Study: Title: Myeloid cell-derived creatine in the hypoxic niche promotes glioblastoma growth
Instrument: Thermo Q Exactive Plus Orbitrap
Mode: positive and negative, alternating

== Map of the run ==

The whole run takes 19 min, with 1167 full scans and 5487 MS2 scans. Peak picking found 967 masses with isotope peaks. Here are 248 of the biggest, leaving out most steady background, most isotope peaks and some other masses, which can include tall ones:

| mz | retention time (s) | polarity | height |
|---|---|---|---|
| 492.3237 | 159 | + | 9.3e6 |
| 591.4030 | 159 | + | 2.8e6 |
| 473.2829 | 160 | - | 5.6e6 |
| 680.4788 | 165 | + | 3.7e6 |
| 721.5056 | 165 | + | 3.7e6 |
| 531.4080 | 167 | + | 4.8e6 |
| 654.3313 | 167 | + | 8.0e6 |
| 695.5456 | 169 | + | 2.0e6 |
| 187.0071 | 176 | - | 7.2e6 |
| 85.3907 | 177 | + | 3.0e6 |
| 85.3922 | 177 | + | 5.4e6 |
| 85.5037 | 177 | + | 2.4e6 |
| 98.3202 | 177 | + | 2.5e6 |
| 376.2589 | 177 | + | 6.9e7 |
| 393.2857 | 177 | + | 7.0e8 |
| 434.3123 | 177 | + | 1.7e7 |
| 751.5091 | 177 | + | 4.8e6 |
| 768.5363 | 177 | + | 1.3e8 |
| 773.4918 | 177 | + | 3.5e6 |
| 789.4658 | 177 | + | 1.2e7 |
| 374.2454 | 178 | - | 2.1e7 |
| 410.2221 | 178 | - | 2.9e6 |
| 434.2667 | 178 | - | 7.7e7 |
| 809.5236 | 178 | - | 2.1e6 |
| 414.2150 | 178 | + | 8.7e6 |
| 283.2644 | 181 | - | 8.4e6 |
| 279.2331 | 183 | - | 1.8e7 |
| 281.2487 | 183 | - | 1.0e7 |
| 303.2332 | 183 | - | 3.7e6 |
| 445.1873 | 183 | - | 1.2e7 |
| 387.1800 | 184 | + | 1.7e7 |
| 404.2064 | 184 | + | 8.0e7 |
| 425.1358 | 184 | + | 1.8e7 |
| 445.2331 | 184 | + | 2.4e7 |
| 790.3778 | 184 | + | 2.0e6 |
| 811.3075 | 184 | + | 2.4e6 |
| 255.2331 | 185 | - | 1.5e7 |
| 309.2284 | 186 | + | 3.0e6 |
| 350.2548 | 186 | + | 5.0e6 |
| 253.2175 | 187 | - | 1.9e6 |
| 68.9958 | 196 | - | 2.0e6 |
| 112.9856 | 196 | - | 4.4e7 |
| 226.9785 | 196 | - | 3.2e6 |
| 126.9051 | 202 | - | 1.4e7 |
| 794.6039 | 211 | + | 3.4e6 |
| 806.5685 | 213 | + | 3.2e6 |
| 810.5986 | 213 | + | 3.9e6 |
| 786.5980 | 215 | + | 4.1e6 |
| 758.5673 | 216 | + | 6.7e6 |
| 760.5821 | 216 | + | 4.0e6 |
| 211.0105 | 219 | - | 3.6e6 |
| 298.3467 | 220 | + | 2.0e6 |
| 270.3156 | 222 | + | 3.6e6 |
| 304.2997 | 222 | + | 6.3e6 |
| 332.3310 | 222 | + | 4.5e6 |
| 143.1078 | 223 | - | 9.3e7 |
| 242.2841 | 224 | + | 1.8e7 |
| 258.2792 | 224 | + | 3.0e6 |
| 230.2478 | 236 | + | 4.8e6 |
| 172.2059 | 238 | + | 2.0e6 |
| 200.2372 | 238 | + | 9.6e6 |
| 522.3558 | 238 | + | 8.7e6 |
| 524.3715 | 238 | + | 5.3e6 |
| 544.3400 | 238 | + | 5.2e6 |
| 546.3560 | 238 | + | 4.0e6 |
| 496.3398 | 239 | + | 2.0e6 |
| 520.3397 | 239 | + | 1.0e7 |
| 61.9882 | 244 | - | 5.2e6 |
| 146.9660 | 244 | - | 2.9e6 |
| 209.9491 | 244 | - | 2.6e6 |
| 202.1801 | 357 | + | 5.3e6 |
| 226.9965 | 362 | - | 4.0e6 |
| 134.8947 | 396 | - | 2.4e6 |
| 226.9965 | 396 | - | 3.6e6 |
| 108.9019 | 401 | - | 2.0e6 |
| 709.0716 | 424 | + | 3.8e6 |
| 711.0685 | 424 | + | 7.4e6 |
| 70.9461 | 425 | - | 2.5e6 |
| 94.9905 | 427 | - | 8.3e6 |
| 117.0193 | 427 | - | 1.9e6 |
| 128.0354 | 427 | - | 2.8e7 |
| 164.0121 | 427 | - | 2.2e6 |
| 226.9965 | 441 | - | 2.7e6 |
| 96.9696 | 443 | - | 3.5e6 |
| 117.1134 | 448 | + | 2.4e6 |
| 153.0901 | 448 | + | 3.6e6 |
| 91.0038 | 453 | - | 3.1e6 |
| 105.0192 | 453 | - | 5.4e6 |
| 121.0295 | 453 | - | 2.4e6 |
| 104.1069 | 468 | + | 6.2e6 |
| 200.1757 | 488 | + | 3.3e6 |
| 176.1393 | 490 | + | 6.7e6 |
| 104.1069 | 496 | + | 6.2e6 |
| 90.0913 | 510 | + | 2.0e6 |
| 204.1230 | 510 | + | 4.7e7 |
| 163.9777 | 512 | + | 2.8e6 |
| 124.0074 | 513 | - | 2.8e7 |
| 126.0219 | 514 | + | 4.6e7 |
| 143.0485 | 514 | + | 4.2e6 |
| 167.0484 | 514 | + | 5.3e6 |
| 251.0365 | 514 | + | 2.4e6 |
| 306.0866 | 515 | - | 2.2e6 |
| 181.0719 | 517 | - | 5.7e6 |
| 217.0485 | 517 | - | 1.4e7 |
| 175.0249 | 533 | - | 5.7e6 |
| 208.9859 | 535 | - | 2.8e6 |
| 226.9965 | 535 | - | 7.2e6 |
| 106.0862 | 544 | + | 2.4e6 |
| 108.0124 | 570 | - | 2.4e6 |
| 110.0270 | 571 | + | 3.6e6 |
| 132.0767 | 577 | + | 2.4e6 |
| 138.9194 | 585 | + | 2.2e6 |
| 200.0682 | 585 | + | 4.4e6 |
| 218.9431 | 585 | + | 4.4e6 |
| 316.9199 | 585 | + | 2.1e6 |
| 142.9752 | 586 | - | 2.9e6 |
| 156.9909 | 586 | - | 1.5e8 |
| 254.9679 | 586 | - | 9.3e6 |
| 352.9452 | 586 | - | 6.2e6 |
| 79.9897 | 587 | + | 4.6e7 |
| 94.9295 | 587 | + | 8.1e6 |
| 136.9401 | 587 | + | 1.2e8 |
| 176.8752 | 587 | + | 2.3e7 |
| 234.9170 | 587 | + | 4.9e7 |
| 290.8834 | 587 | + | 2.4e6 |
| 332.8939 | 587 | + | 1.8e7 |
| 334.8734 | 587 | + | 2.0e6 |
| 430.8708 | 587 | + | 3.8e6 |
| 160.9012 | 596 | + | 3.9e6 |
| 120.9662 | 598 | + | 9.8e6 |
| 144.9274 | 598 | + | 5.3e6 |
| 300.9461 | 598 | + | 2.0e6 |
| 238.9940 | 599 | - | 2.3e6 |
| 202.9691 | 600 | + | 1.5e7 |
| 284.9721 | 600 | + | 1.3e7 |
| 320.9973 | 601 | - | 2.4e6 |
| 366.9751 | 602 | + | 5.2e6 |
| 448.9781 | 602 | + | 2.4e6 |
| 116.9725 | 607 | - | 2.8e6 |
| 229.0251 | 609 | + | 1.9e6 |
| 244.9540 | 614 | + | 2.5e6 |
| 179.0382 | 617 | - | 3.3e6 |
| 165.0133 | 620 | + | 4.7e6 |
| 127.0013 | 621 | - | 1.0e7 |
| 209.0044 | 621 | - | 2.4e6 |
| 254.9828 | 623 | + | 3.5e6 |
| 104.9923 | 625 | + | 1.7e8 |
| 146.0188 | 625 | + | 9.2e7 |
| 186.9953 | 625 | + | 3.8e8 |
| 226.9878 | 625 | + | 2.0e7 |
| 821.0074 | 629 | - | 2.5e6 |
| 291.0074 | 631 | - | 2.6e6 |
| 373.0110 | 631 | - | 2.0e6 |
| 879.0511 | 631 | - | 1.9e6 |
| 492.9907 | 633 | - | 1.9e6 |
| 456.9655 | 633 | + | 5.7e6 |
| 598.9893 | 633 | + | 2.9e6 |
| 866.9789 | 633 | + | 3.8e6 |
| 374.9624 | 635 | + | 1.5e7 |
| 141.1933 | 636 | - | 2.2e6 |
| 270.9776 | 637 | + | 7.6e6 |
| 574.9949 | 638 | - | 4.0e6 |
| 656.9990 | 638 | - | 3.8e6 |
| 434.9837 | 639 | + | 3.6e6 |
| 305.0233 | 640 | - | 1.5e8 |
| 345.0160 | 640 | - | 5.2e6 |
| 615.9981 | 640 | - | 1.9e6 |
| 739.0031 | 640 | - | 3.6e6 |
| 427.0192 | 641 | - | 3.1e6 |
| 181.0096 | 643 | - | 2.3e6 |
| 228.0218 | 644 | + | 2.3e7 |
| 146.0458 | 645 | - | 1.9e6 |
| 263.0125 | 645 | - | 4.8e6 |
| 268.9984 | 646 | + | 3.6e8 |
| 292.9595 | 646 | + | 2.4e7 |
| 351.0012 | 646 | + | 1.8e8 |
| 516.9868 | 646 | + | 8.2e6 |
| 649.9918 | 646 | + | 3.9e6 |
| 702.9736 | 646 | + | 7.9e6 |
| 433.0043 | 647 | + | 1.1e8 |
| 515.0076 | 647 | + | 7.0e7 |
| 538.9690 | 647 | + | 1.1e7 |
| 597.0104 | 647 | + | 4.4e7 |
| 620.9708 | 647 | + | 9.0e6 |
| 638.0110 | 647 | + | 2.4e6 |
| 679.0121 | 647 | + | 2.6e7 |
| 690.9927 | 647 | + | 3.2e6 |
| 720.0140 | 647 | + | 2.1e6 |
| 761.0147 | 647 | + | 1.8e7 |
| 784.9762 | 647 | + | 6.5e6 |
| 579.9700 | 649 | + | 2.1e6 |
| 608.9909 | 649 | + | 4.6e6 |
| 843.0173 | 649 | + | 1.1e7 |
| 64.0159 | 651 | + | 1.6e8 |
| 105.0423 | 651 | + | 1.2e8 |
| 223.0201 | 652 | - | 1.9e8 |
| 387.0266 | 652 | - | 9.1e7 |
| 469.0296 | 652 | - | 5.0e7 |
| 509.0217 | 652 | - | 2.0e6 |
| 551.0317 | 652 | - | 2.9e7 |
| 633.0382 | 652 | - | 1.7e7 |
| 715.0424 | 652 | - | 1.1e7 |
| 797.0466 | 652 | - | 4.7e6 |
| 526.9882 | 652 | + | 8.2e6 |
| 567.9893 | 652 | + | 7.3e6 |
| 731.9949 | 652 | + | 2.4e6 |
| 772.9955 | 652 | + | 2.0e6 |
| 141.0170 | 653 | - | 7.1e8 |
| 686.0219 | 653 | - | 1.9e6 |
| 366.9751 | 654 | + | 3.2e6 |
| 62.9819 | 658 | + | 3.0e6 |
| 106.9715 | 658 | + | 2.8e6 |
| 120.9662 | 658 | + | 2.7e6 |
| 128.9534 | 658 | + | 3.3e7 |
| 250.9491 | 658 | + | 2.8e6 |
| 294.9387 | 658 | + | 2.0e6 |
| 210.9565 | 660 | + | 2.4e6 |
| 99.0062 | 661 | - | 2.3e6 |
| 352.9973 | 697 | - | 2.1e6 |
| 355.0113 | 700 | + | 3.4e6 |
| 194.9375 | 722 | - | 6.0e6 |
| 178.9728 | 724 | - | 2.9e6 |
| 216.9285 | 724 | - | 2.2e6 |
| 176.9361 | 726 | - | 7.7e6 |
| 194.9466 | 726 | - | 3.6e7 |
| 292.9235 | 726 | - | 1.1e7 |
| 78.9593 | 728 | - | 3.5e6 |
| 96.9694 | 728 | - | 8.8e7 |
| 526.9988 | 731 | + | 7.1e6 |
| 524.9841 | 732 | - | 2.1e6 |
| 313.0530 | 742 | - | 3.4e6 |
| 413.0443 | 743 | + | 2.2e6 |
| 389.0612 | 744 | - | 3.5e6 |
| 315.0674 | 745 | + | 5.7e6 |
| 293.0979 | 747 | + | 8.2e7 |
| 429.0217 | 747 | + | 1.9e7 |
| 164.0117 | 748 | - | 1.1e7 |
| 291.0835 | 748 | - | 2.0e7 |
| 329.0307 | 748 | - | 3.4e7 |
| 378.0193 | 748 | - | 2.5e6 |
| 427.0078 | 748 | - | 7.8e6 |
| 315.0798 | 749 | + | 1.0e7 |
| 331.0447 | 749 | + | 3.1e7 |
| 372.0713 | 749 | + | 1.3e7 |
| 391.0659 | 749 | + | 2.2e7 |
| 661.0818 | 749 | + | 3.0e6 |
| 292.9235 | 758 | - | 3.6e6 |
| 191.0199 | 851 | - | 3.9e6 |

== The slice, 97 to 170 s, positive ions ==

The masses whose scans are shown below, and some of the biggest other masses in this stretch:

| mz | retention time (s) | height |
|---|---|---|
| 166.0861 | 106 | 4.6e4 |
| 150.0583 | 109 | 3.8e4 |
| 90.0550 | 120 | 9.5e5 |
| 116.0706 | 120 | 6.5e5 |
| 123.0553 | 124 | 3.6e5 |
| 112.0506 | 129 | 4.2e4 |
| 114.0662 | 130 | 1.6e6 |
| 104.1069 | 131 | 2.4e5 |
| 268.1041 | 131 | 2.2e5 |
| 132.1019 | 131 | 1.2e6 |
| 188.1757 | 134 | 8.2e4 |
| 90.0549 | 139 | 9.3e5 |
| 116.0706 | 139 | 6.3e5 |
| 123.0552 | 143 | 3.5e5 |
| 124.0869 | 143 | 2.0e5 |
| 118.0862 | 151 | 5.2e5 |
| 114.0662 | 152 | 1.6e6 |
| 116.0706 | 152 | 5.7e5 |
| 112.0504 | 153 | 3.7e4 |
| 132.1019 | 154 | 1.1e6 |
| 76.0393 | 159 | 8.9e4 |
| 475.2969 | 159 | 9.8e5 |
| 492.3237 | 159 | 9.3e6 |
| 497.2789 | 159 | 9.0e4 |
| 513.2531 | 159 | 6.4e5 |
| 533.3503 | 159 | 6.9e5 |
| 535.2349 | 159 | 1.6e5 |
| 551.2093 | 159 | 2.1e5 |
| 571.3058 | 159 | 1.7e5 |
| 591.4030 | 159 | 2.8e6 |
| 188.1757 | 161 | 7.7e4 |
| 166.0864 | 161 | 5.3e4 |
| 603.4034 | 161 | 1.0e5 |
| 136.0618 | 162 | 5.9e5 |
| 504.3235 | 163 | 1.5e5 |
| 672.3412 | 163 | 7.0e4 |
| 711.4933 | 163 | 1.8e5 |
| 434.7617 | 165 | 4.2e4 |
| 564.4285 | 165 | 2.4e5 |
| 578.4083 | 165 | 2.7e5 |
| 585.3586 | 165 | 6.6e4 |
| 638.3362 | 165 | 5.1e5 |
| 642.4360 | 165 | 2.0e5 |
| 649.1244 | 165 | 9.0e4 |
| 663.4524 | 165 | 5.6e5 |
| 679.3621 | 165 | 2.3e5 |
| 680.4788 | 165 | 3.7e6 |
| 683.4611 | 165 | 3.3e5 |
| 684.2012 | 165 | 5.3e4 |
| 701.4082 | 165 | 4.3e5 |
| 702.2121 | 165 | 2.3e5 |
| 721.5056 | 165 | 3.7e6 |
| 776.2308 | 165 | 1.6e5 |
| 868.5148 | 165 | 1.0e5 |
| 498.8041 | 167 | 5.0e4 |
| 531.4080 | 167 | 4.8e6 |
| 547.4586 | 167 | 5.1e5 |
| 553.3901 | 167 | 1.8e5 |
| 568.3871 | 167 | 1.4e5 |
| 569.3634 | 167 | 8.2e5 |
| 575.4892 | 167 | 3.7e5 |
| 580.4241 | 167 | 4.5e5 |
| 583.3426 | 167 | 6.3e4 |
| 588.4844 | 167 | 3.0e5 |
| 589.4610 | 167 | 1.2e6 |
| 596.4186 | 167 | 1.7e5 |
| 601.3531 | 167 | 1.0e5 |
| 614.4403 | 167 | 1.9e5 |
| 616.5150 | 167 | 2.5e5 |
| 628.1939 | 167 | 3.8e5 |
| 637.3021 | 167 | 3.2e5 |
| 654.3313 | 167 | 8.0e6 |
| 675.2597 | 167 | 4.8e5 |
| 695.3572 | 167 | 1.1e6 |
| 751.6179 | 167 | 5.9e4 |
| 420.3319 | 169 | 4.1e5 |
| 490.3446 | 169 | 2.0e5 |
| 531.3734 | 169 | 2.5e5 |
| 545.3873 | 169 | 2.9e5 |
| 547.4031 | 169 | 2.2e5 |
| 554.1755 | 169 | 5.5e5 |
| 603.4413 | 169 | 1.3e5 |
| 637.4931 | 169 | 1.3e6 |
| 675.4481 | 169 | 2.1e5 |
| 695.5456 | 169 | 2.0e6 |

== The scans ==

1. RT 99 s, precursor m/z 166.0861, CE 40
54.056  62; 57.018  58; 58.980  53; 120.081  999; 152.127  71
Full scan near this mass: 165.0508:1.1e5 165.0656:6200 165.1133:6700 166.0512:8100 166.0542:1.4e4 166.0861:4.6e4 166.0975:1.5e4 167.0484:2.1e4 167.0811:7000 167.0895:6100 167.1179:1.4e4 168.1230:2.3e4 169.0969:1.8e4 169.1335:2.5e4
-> Ion C9H12NO2+, likely [M+H]+ of C9H11NO2; structure open.
Structure candidates for C9H11NO2 [M+H]+, most likely first:
  0.10 Phenylalanine, NC(Cc1ccccc1)C(=O)O
  0.90 other
Peak assignments:
  m/z 120.081 C8H10N+ (loss of CH2O2)

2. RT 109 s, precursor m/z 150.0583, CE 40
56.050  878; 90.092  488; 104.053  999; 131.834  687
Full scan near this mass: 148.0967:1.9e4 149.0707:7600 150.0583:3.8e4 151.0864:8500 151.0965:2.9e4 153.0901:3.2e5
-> Ion C5H12NO2S+, likely [M+H]+ of C5H11NO2S; structure open. Class: Carboxylic acids and derivatives.
Structure candidates for C5H11NO2S [M+H]+, most likely first:
  0.41 Methionine, CSCCC(N)C(=O)O
  0.59 other
Peak assignments:
  m/z 104.053 C4H10NS+ (loss of CH2O2)
  m/z 90.092 C4H12NO+ (loss of COS)
  m/z 56.050 C3H6N+ (loss of C2H6O2S)

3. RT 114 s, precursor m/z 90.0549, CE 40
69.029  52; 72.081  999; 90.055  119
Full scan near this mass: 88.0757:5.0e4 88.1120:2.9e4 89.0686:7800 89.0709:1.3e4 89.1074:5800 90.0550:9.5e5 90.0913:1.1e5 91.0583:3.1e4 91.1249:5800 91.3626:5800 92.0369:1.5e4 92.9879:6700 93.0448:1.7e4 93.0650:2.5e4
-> Composition C3H8NO2+; not identified further. A better scan would help confirm this. Some main peaks are unassigned, so the spectrum may be mixed.

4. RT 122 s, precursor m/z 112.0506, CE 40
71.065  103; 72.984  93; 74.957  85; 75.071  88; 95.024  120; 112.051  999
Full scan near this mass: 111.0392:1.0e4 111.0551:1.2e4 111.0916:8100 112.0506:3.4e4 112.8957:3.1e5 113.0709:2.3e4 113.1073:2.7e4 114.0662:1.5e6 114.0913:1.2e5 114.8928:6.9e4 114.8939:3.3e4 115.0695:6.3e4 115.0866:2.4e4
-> Ion C4H6N3O+, likely [M+H]+ of C4H5N3O; structure open.

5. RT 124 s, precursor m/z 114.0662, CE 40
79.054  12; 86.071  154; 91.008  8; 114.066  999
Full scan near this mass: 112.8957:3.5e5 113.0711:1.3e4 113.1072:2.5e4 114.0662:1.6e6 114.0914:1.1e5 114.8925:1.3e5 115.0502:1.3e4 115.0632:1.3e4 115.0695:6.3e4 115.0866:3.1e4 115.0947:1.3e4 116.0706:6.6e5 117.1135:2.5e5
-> Ion C4H8N3O+, likely [M+H]+ of C4H7N3O; structure open.
Structure candidates for C4H7N3O [M+H]+, most likely first:
  0.11 Creatinine, CN1CC(=O)NC1=N
  0.89 other
Peak assignments:
  m/z 114.066 precursor
  m/z 86.071 C3H8N3+ (loss of CO)

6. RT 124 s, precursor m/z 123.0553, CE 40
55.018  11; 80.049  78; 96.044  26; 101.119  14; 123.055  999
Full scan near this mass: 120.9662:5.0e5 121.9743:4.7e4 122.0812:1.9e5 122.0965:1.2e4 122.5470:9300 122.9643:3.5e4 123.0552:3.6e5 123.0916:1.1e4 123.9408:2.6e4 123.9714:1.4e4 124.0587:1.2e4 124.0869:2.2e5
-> Ion C6H7N2O+, likely [M+H]+ of C6H6N2O; structure open.
Structure candidates for C6H6N2O [M+H]+, most likely first:
  0.48 Nicotinamide, NC(=O)c1cccnc1
  0.37 Isonicotinamide, NC(=O)c1ccncc1
  0.15 other
Peak assignments:
  m/z 123.055 precursor
  m/z 96.044 C5H6NO+ (loss of HCN)
  m/z 80.049 C5H6N+ (loss of HNCO)
  m/z 55.018 C3H3O+ (loss of C3H4N2)

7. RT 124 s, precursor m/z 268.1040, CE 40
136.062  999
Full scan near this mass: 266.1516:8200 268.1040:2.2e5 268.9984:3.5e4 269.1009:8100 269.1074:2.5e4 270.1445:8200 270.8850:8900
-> Composition C10H14N5O4+; not identified further.
Structure candidates for C10H13N5O4 [M+H]+, most likely first:
  0.14 2-(hydroxymethyl)-5-(2-imino-1H-purin-9-yl)oxolane-3,4-diol, N=c1nc2c(c[nH]1)ncn2C1OC(CO)C(O)C1O
  0.08 Adenosine, Nc1ncnc2c1ncn2C1OC(CO)C(O)C1O
  0.05 2-(6-aminopurin-9-yl)oxane-3,4,5-triol, Nc1ncnc2c1ncn2C1OCC(O)C(O)C1O
  0.73 other
Peak assignments:
  m/z 136.062 C5H6N5+

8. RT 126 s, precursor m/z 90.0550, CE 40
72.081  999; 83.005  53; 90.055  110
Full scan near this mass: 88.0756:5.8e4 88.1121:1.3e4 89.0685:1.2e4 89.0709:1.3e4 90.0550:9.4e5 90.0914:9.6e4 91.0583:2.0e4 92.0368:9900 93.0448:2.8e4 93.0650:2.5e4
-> Composition C3H8NO2+; not identified further. A better scan would help confirm this. Some main peaks are unassigned, so the spectrum may be mixed.

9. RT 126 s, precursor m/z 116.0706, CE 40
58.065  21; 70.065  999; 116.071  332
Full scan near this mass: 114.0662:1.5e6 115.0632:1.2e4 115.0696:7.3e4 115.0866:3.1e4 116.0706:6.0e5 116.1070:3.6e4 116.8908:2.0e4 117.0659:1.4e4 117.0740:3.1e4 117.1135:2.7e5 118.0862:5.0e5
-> Tentatively Proline, O=C(O)C1CCCN1 (C5H9NO2, [M+H]+). Class: Carboxylic acids and derivatives.
Structure candidates for C5H9NO2 [M+H]+, most likely first:
  0.61 Proline, O=C(O)C1CCCN1
  0.39 other
Peak assignments:
  m/z 116.071 precursor
  m/z 70.065 C4H8N+ (loss of CH2O2)

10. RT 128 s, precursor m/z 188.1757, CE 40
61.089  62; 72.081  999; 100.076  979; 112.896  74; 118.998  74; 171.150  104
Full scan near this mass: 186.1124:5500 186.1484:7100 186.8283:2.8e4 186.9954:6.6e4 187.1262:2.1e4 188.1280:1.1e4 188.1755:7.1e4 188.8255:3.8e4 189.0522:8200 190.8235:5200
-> [M+H]+ of C9H21N3O; a weak lead is N8-Acetylspermidine, CC(=O)NCCCCNCCCN or something close to it.
Peak assignments:
  m/z 171.150 C9H19N2O+ (loss of NH3)
  m/z 100.076 C5H10NO+ (loss of C4H12N2)
  m/z 72.081 C4H10N+

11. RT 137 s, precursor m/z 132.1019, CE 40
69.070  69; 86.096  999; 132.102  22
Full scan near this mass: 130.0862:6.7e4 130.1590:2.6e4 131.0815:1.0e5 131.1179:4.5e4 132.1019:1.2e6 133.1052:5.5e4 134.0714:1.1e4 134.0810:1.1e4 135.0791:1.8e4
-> [M+H]+ of C6H13NO2; a weak lead is Isoleucine, CCC(C)C(N)C(=O)O or something close to it. Class: Carboxylic acids and derivatives.
Peak assignments:
  m/z 132.102 precursor
  m/z 86.096 C5H12N+ (loss of CH2O2)
  m/z 69.070 C5H9+ (loss of CH5NO2)

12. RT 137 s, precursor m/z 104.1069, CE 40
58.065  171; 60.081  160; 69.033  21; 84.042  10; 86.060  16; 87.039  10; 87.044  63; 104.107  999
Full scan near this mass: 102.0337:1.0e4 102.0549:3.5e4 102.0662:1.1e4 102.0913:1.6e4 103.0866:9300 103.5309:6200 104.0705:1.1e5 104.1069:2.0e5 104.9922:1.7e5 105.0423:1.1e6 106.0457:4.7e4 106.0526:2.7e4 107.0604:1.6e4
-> Tentatively Choline, C[N+](C)(C)CCO (C5H14NO, [M]+).
Structure candidates for C5H14NO [M]+, most likely first:
  0.58 Choline, C[N+](C)(C)CCO
  0.42 other
Peak assignments:
  m/z 104.107 precursor
  m/z 60.081 C3H10N+ (loss of C2H4O)
  m/z 58.065 C3H8N+ (loss of C2H6O)

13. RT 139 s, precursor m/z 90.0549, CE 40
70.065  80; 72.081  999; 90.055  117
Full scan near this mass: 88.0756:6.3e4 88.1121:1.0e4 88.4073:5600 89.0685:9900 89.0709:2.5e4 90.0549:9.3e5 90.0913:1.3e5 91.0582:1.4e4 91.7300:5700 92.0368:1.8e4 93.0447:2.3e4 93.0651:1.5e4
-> Composition C3H8NO2+; not identified further. Some main peaks are unassigned, so the spectrum may be mixed.

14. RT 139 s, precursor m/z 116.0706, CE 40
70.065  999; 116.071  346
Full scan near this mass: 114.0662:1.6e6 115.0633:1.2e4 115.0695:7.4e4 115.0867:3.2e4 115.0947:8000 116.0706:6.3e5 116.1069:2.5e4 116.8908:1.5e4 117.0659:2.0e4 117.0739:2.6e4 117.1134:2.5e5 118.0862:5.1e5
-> Tentatively Proline, O=C(O)C1CCCN1 (C5H9NO2, [M+H]+).
Structure candidates for C5H9NO2 [M+H]+, most likely first:
  0.61 Proline, O=C(O)C1CCCN1
  0.39 other
Peak assignments:
  m/z 116.071 precursor
  m/z 70.065 C4H8N+ (loss of CH2O2)

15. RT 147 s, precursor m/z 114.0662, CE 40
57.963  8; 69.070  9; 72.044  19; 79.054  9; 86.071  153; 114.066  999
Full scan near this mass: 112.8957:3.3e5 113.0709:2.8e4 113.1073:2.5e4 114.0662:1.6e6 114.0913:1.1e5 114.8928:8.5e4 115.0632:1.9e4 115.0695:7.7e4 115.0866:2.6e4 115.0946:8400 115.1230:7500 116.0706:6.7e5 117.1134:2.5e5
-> Ion C4H8N3O+, likely [M+H]+ of C4H7N3O; structure open.
Structure candidates for C4H7N3O [M+H]+, most likely first:
  0.14 Creatinine, Cn1cc(O)nc1N
  0.86 other
Peak assignments:
  m/z 114.066 precursor
  m/z 86.071 C3H8N3+ (loss of CO)
  m/z 72.044 C3H6NO+ (loss of CH2N2)

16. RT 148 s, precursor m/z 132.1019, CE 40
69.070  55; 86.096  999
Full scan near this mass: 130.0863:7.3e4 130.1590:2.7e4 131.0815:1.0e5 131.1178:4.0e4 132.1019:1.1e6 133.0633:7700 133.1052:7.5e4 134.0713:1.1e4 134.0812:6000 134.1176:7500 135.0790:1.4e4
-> Ion C6H14NO2+, likely [M+H]+ of C6H13NO2; structure open.
Structure candidates for C6H13NO2 [M+H]+, most likely first:
  0.36 Leucine, CC(C)CC(N)C(=O)O
  0.09 Isoleucine, CCC(C)C(N)C(=O)O
  0.04 Norleucine, CCCCC(N)C(=O)O
  0.51 other
Peak assignments:
  m/z 86.096 C5H12N+ (loss of CH2O2)
  m/z 69.070 C5H9+ (loss of CH5NO2)

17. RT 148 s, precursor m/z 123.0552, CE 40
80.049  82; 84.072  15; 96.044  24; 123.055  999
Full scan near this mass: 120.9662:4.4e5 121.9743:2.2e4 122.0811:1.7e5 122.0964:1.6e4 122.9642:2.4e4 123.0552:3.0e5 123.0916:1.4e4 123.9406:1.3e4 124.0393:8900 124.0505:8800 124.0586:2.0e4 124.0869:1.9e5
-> Tentatively Nicotinamide, NC(=O)c1cccnc1 (C6H6N2O, [M+H]+).
Structure candidates for C6H6N2O [M+H]+, most likely first:
  0.56 Nicotinamide, NC(=O)c1cccnc1
  0.16 Isonicotinamide, NC(=O)c1ccncc1
  0.28 other
Peak assignments:
  m/z 123.055 precursor
  m/z 96.044 C5H6NO+ (loss of HCN)
  m/z 80.049 C5H6N+ (loss of HNCO)

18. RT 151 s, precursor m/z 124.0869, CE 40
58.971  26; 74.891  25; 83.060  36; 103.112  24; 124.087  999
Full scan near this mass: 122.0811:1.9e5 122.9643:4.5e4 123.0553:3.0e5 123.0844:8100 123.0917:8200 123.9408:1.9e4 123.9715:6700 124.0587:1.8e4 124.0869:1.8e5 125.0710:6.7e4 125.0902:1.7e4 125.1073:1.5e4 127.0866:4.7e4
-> Ion formula probably C6H10N3+.

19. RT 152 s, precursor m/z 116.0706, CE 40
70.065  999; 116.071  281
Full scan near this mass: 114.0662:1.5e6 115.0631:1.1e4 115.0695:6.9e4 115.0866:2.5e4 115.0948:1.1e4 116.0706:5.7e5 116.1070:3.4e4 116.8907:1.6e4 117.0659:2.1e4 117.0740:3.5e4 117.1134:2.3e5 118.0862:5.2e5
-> Tentatively Proline, O=C(O)C1CCCN1 (C5H9NO2, [M+H]+).
Structure candidates for C5H9NO2 [M+H]+, most likely first:
  0.61 Proline, O=C(O)C1CCCN1
  0.39 other
Peak assignments:
  m/z 116.071 precursor
  m/z 70.065 C4H8N+ (loss of CH2O2)

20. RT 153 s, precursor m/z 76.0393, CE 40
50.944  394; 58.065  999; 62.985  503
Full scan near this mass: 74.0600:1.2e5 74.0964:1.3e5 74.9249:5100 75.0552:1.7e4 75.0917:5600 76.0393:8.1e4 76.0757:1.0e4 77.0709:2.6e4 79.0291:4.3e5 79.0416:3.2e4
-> Ion formula probably C2H6NO2+. Some main peaks are unassigned, so the spectrum may be mixed.

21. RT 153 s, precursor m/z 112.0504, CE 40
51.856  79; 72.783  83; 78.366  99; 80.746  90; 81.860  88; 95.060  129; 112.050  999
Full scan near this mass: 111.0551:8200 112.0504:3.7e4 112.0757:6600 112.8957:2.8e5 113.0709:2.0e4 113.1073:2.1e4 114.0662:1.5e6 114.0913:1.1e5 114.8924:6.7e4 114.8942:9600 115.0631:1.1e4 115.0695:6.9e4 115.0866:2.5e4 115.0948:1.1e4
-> Composition C4H6N3O+; not identified further. A better scan would help confirm this.

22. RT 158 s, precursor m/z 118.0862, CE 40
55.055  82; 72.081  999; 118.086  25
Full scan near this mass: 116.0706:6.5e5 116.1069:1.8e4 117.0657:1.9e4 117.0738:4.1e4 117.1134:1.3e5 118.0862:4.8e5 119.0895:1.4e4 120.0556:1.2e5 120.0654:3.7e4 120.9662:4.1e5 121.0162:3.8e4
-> Composition C5H12NO2+; not identified further.
Peak assignments:
  m/z 118.086 precursor
  m/z 72.081 C4H10N+ (loss of CH2O2)
  m/z 55.055 C4H7+ (loss of CH5NO2)

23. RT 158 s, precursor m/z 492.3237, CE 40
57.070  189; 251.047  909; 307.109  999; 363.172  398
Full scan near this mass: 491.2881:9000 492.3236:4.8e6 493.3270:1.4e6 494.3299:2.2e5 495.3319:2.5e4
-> Ion formula probably C28H47NO4P+.
Structure candidates for C28H43O4P [M+NH4]+, most likely first:
  0.12 bis(2,4-ditert-butylphenyl) hydrogen phosphate, CC(C)(C)c1ccc(OP(=O)(O)Oc2ccc(C(C)(C)C)cc2C(C)(C)C)c(C(C)(C)C)c1
  0.88 other
Peak assignments:
  m/z 363.172 C20H28O4P+
  m/z 307.109 C16H20O4P+
  m/z 251.047 C12H12O4P+
  m/z 57.070 C4H9+

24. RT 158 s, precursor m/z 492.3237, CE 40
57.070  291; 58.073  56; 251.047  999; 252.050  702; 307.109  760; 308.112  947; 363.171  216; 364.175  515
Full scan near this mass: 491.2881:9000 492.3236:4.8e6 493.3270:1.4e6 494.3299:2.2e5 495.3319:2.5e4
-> Ion C28H47NO4P+, likely [M+NH4]+ of C28H43O4P; structure open. Class: Organic phosphoric acids and derivatives. This ion alone may not settle the call.
Peak assignments:
  m/z 363.171 C20H28O4P+
  m/z 307.109 C16H20O4P+
  m/z 251.047 C12H12O4P+
  m/z 57.070 C4H9+

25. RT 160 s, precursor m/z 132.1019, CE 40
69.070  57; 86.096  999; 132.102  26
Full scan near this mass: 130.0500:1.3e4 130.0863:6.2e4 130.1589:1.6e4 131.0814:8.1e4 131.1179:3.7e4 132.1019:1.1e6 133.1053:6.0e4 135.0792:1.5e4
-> [M+H]+ of C6H13NO2; a weak lead is Isoleucine, CCC(C)C(N)C(=O)O or something close to it.
Peak assignments:
  m/z 132.102 precursor
  m/z 86.096 C5H12N+ (loss of CH2O2)
  m/z 69.070 C5H9+ (loss of CH5NO2)

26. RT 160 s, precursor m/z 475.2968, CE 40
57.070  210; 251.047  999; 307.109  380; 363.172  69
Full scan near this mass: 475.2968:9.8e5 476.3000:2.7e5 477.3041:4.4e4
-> Appears at about the same time as scan 24, and the two masses fit one molecule, C28H43O4P, as [M+NH4]+ there and [M+H]+ here. Tentatively bis(2,4-ditert-butylphenyl) hydrogen phosphate, CC(C)(C)c1ccc(OP(=O)(O)Oc2ccc(C(C)(C)C)cc2C(C)(C)C)c(C(C)(C)C)c1 (C28H43O4P, [M+H]+). This ion alone may not settle the call.
Peak assignments:
  m/z 363.172 C20H28O4P+
  m/z 307.109 C16H20O4P+
  m/z 251.047 C12H12O4P+
  m/z 57.070 C4H9+

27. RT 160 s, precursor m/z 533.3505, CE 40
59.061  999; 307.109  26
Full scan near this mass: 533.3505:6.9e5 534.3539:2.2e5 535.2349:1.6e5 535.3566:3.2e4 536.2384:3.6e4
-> Composition C30H50N2O4P+; not identified further. This ion alone may not settle the call.
Peak assignments:
  m/z 59.061 C2H7N2+

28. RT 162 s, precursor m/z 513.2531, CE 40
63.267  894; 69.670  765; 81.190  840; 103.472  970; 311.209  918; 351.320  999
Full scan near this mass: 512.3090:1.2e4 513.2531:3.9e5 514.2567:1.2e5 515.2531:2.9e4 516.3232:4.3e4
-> Comes out with scan 26, and the two masses fit one molecule, C28H43O4P, as [M+H]+ there and [M+K]+ here. So this ion is probably C28H43KO4P+.

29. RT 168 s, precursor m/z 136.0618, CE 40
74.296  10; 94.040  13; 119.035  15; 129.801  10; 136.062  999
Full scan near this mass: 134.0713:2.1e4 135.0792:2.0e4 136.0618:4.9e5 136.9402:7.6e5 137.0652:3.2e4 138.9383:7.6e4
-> Composition C5H6N5+; not identified further.
Peak assignments:
  m/z 136.062 precursor
  m/z 119.035 C5H3N4+ (loss of NH3)
  m/z 94.040 C4H4N3+ (loss of CH2N2)

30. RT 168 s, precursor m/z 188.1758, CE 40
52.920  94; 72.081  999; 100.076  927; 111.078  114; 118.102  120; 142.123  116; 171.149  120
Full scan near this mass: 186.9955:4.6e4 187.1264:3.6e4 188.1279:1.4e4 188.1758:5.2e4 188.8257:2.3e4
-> [M+H]+ of C9H21N3O; a weak lead is N1-Acetylspermidine, CC(=O)NCCCNCCCCN or something close to it.
Structure candidates for C9H21N3O [M+H]+, most likely first:
  0.35 N1-Acetylspermidine, CC(=O)NCCCNCCCCN
  0.65 other
Peak assignments:
  m/z 171.149 C9H19N2O+ (loss of NH3)
  m/z 142.123 C8H16NO+ (loss of CH6N2)
  m/z 100.076 C5H10NO+ (loss of C4H12N2)
  m/z 72.081 C4H10N+

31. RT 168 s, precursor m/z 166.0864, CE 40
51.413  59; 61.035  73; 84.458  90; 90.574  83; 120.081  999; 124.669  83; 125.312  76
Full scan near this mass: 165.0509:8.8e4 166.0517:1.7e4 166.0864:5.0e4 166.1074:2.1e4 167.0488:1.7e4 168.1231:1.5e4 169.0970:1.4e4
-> Ion C9H12NO2+, likely [M+H]+ of C9H11NO2; structure open. A better scan would help confirm this.
Structure candidates for C9H11NO2 [M+H]+, most likely first:
  0.10 Phenylalanine, NC(Cc1ccccc1)C(=O)O
  0.90 other
Peak assignments:
  m/z 120.081 C8H10N+ (loss of CH2O2)

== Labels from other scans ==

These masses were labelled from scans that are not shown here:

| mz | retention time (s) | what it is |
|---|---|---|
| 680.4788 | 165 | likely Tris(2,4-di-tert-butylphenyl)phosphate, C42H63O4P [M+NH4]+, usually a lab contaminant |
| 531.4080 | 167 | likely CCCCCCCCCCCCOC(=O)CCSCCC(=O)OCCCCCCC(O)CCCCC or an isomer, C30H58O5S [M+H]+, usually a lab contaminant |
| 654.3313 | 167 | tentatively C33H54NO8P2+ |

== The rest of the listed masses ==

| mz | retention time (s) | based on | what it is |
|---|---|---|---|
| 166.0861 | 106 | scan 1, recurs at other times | probably C9H11NO2 [M+H]+ (perhaps background, or a peak's tail) |
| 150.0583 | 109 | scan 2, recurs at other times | probably C5H11NO2S [M+H]+ (perhaps background, or a peak's tail) |
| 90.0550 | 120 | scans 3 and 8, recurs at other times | probably C3H8NO2+ (the spectrum may be mixed) (perhaps background, or a peak's tail) |
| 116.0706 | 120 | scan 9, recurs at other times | tentatively Proline, C5H9NO2 [M+H]+ (perhaps background, or a peak's tail) |
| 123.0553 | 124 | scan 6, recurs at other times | probably C6H6N2O [M+H]+ (perhaps background, or a peak's tail) |
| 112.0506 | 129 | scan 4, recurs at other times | probably C4H5N3O [M+H]+ (perhaps background, or a peak's tail) |
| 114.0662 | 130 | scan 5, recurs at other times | probably C4H7N3O [M+H]+ (perhaps background, or a peak's tail) |
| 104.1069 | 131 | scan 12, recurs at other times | tentatively Choline, C5H14NO [M]+ (perhaps background, or a peak's tail) |
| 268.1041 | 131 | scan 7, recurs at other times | C10H14N5O4+ (perhaps background, or a peak's tail) |
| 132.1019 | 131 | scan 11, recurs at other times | tentatively Isoleucine or an isomer, C6H13NO2 [M+H]+ (perhaps background, or a peak's tail) |
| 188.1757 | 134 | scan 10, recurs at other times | tentatively N8-Acetylspermidine or an isomer, C9H21N3O [M+H]+ (perhaps background, or a peak's tail) |
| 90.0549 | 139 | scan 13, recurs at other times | probably C3H8NO2+ (the spectrum may be mixed) (perhaps background, or a peak's tail) |
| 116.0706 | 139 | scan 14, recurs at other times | tentatively Proline, C5H9NO2 [M+H]+ (perhaps background, or a peak's tail) |
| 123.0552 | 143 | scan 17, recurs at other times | tentatively Nicotinamide, C6H6N2O [M+H]+ (perhaps background, or a peak's tail) |
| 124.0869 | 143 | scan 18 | tentatively C6H10N3+ |
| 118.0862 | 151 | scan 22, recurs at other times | C5H12NO2+ (perhaps background, or a peak's tail) |
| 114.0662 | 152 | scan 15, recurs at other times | probably C4H7N3O [M+H]+ (perhaps background, or a peak's tail) |
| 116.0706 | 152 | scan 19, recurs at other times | tentatively Proline, C5H9NO2 [M+H]+ (perhaps background, or a peak's tail) |
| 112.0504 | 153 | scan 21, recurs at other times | probably C4H6N3O+ (perhaps background, or a peak's tail) |
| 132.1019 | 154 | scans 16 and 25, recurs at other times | tentatively Isoleucine or an isomer, C6H13NO2 [M+H]+ (perhaps background, or a peak's tail) |
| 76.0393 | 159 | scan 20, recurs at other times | tentatively C2H6NO2+ (the spectrum may be mixed) (perhaps background, or a peak's tail) |
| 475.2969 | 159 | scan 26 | tentatively bis(2,4-ditert-butylphenyl) hydrogen phosphate, C28H43O4P [M+H]+, usually a lab contaminant |
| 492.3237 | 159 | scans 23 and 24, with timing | probably [M+NH4]+ of the molecule that gives 475.2969 (C28H43O4P), usually a lab contaminant |
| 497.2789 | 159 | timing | probably [M+Na]+ of the molecule that gives 475.2969 (C28H43O4P), usually a lab contaminant |
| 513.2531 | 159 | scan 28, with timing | probably [M+K]+ of the molecule that gives 475.2969 (C28H43O4P), usually a lab contaminant |
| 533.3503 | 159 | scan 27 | probably C30H50N2O4P+ |
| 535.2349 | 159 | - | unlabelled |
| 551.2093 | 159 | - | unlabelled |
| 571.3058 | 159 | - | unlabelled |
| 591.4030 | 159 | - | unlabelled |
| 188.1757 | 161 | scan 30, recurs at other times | tentatively N1-Acetylspermidine or an isomer, C9H21N3O [M+H]+ (perhaps background, or a peak's tail) |
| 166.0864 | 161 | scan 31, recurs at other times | probably C9H11NO2 [M+H]+ (perhaps background, or a peak's tail) |
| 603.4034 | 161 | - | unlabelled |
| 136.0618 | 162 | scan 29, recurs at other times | C5H6N5+ (perhaps background, or a peak's tail) |
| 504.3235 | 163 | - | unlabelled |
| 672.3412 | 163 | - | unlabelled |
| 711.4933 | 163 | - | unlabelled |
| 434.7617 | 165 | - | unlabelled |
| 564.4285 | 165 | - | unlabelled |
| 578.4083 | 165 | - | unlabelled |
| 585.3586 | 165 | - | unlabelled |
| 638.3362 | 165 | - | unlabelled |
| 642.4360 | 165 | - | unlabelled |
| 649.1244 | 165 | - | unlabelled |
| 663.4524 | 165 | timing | probably [M+H]+ of the molecule that gives 680.4788 (likely Tris(2,4-di-tert-butylphenyl)phosphate), usually a lab contaminant |
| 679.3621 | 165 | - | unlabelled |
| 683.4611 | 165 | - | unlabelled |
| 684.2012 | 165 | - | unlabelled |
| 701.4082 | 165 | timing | probably [M+K]+ of the molecule that gives 680.4788 (likely Tris(2,4-di-tert-butylphenyl)phosphate), usually a lab contaminant |
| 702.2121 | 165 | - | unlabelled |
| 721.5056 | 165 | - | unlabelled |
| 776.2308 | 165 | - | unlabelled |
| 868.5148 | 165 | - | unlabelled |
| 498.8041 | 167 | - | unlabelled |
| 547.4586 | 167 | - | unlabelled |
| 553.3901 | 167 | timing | probably [M+Na]+ of the molecule that gives 531.4080 (likely CCCCCCCCCCCCOC(=O)CCSCCC(=O)OCCCCCCC(O)CCCCC or an isomer), usually a lab contaminant |
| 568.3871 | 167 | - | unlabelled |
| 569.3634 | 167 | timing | probably [M+K]+ of the molecule that gives 531.4080 (likely CCCCCCCCCCCCOC(=O)CCSCCC(=O)OCCCCCCC(O)CCCCC or an isomer), usually a lab contaminant |
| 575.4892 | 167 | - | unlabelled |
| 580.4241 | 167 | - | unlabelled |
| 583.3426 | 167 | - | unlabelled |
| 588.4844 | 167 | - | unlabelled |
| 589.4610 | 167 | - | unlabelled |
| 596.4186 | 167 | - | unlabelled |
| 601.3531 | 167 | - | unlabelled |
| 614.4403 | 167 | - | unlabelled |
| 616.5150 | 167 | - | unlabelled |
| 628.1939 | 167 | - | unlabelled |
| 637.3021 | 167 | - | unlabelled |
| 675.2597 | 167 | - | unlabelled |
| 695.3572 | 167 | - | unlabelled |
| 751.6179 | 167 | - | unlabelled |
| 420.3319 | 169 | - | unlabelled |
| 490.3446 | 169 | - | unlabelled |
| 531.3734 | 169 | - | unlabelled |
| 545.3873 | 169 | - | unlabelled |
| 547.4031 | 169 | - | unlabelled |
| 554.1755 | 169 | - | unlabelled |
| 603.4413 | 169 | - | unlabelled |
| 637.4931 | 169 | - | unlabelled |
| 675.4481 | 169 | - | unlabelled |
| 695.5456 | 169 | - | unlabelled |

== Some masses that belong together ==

- At 159 s, 4 masses probably come from one molecule, tentatively bis(2,4-ditert-butylphenyl) hydrogen phosphate (C28H43O4P), usually a lab contaminant: 475.2969 [M+H]+, 497.2789 [M+Na]+, 492.3237 [M+NH4]+ and 513.2531 [M+K]+.
- At 165 s, 3 masses probably come from one molecule, likely Tris(2,4-di-tert-butylphenyl)phosphate (C42H63O4P), usually a lab contaminant: 680.4788 [M+NH4]+, 663.4524 [M+H]+ and 701.4082 [M+K]+.
- At 167 s, 3 masses probably come from one molecule, likely CCCCCCCCCCCCOC(=O)CCSCCC(=O)OCCCCCCC(O)CCCCC or an isomer (C30H58O5S), usually a lab contaminant: 531.4080 [M+H]+, 553.3901 [M+Na]+ and 569.3634 [M+K]+.